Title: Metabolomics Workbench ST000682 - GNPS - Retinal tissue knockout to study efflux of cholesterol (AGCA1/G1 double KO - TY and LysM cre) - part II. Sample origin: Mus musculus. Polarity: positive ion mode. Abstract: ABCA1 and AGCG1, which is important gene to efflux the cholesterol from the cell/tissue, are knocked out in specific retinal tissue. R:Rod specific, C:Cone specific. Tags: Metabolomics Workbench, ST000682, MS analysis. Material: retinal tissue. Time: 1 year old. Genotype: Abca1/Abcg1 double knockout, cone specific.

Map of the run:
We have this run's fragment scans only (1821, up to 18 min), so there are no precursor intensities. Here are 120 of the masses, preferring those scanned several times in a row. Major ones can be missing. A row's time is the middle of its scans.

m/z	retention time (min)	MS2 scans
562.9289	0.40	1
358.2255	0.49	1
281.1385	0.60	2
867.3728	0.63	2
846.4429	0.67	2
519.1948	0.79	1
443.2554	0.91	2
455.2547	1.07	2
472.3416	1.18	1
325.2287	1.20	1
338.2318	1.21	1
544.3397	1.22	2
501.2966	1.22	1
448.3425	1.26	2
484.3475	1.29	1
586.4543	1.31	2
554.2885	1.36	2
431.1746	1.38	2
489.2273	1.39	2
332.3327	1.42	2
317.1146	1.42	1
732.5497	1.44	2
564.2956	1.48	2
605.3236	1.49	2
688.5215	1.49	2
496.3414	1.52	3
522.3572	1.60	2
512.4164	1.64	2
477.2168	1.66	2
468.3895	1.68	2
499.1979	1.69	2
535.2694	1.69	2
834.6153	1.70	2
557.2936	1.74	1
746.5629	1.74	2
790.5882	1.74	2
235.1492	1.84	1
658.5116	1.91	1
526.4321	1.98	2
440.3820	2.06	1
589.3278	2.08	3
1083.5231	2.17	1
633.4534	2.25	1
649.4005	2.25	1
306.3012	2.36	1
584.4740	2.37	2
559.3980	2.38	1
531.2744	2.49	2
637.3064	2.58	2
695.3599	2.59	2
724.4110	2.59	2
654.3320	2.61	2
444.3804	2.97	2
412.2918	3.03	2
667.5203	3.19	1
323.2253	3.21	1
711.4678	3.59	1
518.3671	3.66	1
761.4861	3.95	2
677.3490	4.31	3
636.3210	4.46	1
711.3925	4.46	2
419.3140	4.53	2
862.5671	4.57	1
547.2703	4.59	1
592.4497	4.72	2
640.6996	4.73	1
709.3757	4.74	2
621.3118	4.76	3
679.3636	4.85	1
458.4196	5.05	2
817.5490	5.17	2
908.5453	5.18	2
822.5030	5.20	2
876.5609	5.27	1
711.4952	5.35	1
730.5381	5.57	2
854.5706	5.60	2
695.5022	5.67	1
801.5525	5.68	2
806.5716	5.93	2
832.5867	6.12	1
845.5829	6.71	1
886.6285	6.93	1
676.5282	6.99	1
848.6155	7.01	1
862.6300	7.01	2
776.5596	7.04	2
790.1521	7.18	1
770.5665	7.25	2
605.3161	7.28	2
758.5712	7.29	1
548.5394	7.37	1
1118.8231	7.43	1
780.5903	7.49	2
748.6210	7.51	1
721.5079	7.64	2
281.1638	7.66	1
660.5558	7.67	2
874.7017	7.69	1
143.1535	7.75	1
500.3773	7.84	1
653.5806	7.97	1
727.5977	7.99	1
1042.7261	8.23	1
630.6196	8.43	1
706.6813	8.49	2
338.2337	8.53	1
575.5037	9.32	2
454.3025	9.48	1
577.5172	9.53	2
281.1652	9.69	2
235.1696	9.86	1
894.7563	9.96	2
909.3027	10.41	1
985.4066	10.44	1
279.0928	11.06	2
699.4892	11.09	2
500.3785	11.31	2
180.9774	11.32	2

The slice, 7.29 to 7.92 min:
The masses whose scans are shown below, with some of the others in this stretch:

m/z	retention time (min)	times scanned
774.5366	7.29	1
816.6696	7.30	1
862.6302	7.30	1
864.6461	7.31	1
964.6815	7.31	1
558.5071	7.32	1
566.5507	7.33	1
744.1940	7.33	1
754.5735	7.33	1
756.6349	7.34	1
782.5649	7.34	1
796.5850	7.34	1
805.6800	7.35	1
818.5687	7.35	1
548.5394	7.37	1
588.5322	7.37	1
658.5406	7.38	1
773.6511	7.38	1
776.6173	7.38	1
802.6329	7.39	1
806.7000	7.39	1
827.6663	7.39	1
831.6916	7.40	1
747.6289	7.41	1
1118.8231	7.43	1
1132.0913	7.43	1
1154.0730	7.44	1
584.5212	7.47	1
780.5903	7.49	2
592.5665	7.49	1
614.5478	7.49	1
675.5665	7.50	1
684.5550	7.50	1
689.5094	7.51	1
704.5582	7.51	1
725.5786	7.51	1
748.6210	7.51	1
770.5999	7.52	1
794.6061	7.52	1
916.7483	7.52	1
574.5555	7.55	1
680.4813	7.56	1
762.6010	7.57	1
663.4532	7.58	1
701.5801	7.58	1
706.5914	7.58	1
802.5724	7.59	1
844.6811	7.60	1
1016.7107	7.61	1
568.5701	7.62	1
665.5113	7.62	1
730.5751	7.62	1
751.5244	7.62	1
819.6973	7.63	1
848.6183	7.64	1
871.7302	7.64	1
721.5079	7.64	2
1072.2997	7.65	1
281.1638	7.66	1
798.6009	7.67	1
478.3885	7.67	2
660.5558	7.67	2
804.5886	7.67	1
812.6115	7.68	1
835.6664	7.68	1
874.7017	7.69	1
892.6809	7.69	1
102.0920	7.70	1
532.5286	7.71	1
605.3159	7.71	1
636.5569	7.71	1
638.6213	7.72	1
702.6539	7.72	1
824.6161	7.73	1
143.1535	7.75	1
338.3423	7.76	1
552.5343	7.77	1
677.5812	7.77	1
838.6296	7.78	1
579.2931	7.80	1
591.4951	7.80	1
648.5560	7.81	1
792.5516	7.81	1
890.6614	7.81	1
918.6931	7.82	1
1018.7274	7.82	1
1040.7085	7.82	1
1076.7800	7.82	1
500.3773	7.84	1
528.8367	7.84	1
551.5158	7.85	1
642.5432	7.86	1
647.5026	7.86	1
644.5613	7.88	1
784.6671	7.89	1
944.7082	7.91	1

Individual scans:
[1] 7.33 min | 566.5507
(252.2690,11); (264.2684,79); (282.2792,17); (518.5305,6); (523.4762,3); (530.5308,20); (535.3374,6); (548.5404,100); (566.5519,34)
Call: [M+H]+ of Cer 18:1;O2/18:0, C36H71NO3 (rule-based lipid annotation).

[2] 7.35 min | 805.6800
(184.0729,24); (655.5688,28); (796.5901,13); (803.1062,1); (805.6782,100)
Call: A weak lead: SM 40:0;O3, C45H93N2O7P, [M+H]+.

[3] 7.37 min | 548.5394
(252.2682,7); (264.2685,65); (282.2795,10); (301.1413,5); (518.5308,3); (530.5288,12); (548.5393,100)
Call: Elutes with scan 1, and together they fit one molecule, C36H71NO3, as [M+H]+ there and [M+H-H2O]+ here. The ion is then C36H70NO2+.

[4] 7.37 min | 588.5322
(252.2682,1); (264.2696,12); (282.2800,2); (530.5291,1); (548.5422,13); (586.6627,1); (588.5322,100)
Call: Elutes with scan 1, and together they fit one molecule, C36H71NO3, as [M+H]+ there and [M+Na]+ here. So this ion is probably C36H71NNaO3+.

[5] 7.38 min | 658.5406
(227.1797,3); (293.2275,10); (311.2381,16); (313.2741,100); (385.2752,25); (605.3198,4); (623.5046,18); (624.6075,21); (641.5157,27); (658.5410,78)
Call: The fragments point to diacylglycerol: DG 16:0_22:6, C41H68O5, [M+NH4]+. Chain lengths come from the fragments; sn-positions and double-bond positions are open.

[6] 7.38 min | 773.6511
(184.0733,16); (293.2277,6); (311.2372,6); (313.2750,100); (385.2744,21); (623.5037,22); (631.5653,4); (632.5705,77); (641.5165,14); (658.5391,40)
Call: Best ion formula, uncertain: C45H89O9+.

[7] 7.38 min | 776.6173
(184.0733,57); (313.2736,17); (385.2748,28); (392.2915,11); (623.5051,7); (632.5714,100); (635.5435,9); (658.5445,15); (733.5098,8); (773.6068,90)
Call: [M+H]+ of PC 35:0, C43H86NO8P (rule-based lipid annotation).

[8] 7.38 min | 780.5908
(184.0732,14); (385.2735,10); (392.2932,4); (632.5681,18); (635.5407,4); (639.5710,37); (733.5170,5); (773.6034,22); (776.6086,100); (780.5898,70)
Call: Ion formula C45H83NO7P+; adduct and structure open.

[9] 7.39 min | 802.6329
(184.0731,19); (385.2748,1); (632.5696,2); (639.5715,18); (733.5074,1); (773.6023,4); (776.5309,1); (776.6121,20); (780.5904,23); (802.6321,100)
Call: Lipid: PC 37:1 (C45H88NO8P, [M+H]+).

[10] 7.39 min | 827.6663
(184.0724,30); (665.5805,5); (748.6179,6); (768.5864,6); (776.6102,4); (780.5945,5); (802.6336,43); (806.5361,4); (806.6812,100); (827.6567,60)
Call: Comes out with scan 2, and together they fit one molecule, C45H93N2O7P, as [M+H]+ there and [M+Na]+ here. That would make the ion C45H93N2NaO7P+.

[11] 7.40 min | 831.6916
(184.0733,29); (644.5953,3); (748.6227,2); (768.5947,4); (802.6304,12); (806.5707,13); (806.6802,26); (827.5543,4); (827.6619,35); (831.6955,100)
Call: Best ion formula, uncertain: C47H96N2O7P+. This scan alone may not settle the call.

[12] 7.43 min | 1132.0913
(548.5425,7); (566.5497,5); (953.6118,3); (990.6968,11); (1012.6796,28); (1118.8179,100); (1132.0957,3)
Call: Best ion formula, uncertain: C72H143N2O6+. This ion alone may not settle the call. Some main peaks are unassigned, so the spectrum may be mixed.

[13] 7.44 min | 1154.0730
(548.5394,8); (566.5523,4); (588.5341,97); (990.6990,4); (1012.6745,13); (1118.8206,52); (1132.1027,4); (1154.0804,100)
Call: Best ion formula, uncertain: C72H142N2NaO6+. This ion alone may not settle the call. Some main peaks are unassigned, so the spectrum may be mixed.

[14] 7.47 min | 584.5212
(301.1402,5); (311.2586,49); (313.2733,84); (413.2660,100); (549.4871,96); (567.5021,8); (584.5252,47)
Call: Best ion formula, uncertain: C35H70NO5+. This scan alone may not settle the call.

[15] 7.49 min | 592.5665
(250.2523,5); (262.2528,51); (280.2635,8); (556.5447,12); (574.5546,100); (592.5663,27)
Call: Ion formula C38H74NO3+; adduct and structure open.

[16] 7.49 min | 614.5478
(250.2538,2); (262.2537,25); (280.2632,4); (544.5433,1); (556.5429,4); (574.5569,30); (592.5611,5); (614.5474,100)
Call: Likely formula C38H73NO3 ([M+Na]+, ion C38H73NNaO3+).

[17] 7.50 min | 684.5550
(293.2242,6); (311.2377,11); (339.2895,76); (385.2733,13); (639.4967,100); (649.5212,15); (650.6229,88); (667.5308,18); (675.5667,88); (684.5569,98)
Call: DG 18:1_22:6, C43H70O5, [M+NH4]+; diacylglycerol by its class-specific fragments.

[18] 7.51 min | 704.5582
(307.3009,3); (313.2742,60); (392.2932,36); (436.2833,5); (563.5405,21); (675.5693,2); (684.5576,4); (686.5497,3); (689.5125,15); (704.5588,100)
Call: Ion formula C39H79NO7P+; adduct and structure open.

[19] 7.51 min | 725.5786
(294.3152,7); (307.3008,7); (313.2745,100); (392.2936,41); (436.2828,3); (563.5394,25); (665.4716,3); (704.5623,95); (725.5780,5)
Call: Best ion formula, uncertain: C45H77N2O5+. This ion alone may not settle the call.

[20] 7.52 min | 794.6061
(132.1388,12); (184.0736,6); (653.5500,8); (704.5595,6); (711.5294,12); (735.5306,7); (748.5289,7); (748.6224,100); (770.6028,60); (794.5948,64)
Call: Best ion formula, uncertain: C46H85NO7P+.

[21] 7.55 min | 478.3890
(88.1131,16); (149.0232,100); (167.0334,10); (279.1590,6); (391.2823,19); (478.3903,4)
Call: Best ion formula, uncertain: C29H52NO4+.

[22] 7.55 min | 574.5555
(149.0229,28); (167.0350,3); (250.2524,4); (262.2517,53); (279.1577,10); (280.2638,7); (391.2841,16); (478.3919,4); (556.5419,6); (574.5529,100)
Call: A weak lead: Cer 38:2;O2, C38H73NO3, [M+H-H2O]+.

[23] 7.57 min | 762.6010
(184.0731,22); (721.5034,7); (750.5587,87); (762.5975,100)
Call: Best ion formula, uncertain: C42H85NO8P+.

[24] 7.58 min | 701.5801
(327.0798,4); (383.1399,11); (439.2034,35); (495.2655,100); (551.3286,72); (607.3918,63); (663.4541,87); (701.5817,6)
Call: Best ion formula, uncertain: C43H77N2O5+. This ion alone may not settle the call. Some main peaks are unassigned, so the spectrum may be mixed.

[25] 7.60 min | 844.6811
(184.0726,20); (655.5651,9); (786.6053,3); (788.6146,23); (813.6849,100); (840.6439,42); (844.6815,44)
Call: Ion formula C48H95NO8P+; adduct and structure open. Some main peaks are unassigned, so the spectrum may be mixed.

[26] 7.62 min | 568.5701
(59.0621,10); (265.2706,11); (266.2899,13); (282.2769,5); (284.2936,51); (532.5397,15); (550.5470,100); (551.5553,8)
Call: Best ion formula, uncertain: C36H74NO3+. This scan alone may not settle the call.

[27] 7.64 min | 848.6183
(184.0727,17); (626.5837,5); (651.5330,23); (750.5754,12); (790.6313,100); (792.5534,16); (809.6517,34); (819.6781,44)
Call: Best ion formula, uncertain: C49H87NO8P+.

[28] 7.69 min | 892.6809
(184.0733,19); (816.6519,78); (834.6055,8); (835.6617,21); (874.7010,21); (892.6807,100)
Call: A weak lead: PC 44:5, C52H94NO8P, [M+H]+.

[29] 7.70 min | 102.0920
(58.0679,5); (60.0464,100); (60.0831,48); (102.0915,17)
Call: Best ion formula, uncertain: C5H12NO+.

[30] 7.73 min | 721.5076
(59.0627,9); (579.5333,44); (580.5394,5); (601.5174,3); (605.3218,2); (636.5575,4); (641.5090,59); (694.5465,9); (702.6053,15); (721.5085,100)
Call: Best ion formula, uncertain: C44H70N2O4P+. This ion alone may not settle the call.

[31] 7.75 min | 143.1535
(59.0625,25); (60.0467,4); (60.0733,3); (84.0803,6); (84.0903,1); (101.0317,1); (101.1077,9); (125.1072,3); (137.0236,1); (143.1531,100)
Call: Likely formula C8H18N2 ([M+H]+, ion C8H19N2+).

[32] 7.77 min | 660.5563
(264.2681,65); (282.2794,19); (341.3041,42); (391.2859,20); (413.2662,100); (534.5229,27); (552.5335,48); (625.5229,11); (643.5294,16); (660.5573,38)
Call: Ion formula C41H74NO5+; adduct and structure open.

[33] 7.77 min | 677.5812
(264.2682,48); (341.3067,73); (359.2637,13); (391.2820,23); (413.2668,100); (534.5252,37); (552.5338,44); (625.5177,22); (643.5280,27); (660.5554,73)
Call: Best ion formula, uncertain: C41H77N2O5+. This ion alone may not settle the call.

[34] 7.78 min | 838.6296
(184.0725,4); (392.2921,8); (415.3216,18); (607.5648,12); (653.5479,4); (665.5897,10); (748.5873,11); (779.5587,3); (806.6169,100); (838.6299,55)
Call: Best ion formula, uncertain: C46H90NNaO8P+. This scan alone may not settle the call.

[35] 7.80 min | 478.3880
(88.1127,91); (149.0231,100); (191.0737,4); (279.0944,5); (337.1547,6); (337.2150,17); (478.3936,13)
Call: Best ion formula, uncertain: C29H52NO4+. This scan alone may not settle the call.

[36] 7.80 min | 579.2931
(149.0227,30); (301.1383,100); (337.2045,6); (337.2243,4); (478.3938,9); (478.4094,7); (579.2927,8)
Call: Ion formula C32H44NaO8+; adduct and structure open. This scan alone may not settle the call.

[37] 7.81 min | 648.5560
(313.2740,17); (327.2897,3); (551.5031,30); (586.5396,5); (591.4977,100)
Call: Best ion formula, uncertain: C40H74NO5+.

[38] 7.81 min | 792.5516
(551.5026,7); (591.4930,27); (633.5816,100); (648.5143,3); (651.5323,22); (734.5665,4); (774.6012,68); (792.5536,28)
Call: Best ion formula, uncertain: C45H79NO8P+.

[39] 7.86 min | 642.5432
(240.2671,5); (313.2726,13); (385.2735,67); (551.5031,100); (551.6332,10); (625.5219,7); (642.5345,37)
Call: Best ion formula, uncertain: C41H72NO4+.

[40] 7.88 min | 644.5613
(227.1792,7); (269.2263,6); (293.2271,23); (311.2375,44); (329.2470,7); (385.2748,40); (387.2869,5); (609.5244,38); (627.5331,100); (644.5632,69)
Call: Best ion formula, uncertain: C41H74NO4+.

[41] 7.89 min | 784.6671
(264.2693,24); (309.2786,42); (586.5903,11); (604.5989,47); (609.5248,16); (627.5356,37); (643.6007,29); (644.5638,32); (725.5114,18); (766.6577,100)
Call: Likely the lipid HexCer 40:1;O2 (C46H89NO8, [M+H]+).

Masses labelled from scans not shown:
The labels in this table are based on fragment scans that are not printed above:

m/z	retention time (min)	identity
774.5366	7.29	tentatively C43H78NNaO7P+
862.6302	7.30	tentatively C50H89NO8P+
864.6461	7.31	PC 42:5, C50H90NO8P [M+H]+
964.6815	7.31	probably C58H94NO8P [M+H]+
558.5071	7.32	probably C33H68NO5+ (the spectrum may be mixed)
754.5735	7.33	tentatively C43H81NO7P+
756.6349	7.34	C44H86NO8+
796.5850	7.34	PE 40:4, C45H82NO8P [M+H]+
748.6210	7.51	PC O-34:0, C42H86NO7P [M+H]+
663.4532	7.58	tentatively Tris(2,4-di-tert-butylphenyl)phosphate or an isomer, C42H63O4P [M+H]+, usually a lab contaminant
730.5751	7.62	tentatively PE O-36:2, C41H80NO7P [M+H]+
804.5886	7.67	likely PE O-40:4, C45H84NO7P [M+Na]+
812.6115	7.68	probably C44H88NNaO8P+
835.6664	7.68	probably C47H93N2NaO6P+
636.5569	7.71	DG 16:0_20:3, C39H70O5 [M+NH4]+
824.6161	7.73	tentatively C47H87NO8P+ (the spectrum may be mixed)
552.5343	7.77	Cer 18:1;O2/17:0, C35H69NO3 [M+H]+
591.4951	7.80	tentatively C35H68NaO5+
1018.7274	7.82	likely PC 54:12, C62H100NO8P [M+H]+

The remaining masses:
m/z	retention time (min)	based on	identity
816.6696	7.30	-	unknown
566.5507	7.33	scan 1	Cer 18:1;O2/18:0, C36H71NO3 [M+H]+
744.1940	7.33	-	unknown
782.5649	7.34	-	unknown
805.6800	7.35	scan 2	tentatively SM 40:0;O3, C45H93N2O7P [M+H]+
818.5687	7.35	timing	probably [M+Na]+ of the molecule that gives 796.5850 (PE 40:4)
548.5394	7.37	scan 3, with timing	probably [M+H-H2O]+ of the molecule that gives 566.5507 (Cer 18:1;O2/18:0)
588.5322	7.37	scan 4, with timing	probably [M+Na]+ of the molecule that gives 566.5507 (Cer 18:1;O2/18:0)
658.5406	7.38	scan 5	DG 16:0_22:6, C41H68O5 [M+NH4]+
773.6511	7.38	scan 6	tentatively C45H89O9+
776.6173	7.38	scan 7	PC 35:0, C43H86NO8P [M+H]+
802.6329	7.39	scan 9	PC 37:1, C45H88NO8P [M+H]+
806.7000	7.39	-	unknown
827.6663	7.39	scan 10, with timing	probably [M+Na]+ of the molecule that gives 805.6800 (tentatively SM 40:0;O3)
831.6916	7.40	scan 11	tentatively C47H96N2O7P+
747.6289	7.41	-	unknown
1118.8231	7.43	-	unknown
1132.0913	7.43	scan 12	tentatively C72H143N2O6+ (the spectrum may be mixed)
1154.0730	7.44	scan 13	tentatively C72H142N2NaO6+ (the spectrum may be mixed)
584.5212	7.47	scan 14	tentatively C35H70NO5+
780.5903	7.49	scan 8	probably C45H83NO7P+
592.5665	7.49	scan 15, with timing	probably [M+H]+ of the molecule that gives 614.5478 (C38H73NO3)
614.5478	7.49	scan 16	probably C38H73NO3 [M+Na]+
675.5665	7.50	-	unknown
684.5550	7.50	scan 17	DG 18:1_22:6, C43H70O5 [M+NH4]+
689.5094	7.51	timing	probably [M+Na]+ of the molecule that gives 684.5550 (DG 18:1_22:6)
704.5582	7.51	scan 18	C39H79NO7P+
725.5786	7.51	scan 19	tentatively C45H77N2O5+
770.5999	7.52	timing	probably [M+Na]+ of the molecule that gives 748.6210 (PC O-34:0)
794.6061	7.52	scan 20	tentatively C46H85NO7P+
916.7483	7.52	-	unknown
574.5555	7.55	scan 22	tentatively Cer 38:2;O2, C38H73NO3 [M+H-H2O]+
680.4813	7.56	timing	probably [M+NH4]+ of the molecule that gives 663.4532 (tentatively Tris(2,4-di-tert-butylphenyl)phosphate or an isomer), usually a lab contaminant
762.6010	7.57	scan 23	tentatively C42H85NO8P+
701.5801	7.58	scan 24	tentatively C43H77N2O5+ (the spectrum may be mixed)
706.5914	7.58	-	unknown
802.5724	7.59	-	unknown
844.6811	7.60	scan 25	probably C48H95NO8P+ (the spectrum may be mixed)
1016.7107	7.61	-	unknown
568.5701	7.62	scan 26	tentatively C36H74NO3+
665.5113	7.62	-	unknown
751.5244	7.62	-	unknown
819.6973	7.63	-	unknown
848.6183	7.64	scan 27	tentatively C49H87NO8P+
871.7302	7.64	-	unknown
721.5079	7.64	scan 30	tentatively C44H70N2O4P+
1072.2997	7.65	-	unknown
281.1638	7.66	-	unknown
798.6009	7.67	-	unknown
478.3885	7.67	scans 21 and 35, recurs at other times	tentatively C29H52NO4+ (perhaps background, or a peak's tail)
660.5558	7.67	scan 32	C41H74NO5+
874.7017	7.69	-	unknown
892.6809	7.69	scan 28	tentatively PC 44:5, C52H94NO8P [M+H]+
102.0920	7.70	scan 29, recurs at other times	tentatively C5H12NO+ (perhaps background, or a peak's tail)
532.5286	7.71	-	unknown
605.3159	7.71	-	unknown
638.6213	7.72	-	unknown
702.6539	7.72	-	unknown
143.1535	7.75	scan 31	probably C8H18N2 [M+H]+
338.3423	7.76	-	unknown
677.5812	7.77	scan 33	tentatively C41H77N2O5+
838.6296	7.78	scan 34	tentatively C46H90NNaO8P+
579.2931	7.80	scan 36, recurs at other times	probably C32H44NaO8+ (perhaps background, or a peak's tail)
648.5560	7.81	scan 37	tentatively C40H74NO5+
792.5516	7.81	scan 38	tentatively C45H79NO8P+
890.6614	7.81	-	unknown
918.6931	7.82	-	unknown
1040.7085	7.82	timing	probably [M+Na]+ of the molecule that gives 1018.7274 (likely PC 54:12)
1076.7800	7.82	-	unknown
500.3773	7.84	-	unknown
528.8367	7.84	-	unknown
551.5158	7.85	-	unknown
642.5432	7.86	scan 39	tentatively C41H72NO4+
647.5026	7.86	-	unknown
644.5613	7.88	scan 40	tentatively C41H74NO4+
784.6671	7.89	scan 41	likely HexCer 40:1;O2, C46H89NO8 [M+H]+
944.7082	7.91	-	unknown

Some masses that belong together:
- At 7.33 min, 3 masses probably come from one molecule, Cer 18:1;O2/18:0 (C36H71NO3): 566.5507 [M+H]+, 588.5322 [M+Na]+ and 548.5394 [M+H-H2O]+.
- At 7.34 min, 2 masses probably come from one molecule, PE 40:4 (C45H82NO8P): 796.5850 [M+H]+ and 818.5687 [M+Na]+.
- At 7.35 min, 2 masses probably come from one molecule, tentatively SM 40:0;O3 (C45H93N2O7P): 805.6800 [M+H]+ and 827.6663 [M+Na]+.
- At 7.49 min, 2 masses probably come from one molecule, C38H73NO3: 614.5478 [M+Na]+ and 592.5665 [M+H]+.
- At 7.50 min, 2 masses probably come from one molecule, DG 18:1_22:6 (C43H70O5): 684.5550 [M+NH4]+ and 689.5094 [M+Na]+.
- At 7.51 min, 2 masses probably come from one molecule, PC O-34:0 (C42H86NO7P): 748.6210 [M+H]+ and 770.5999 [M+Na]+.
- At 7.58 min, 2 masses probably come from one molecule, tentatively Tris(2,4-di-tert-butylphenyl)phosphate or an isomer (C42H63O4P), usually a lab contaminant: 663.4532 [M+H]+ and 680.4813 [M+NH4]+.
- At 7.82 min, 2 masses probably come from one molecule, likely PC 54:12 (C62H100NO8P): 1018.7274 [M+H]+ and 1040.7085 [M+Na]+.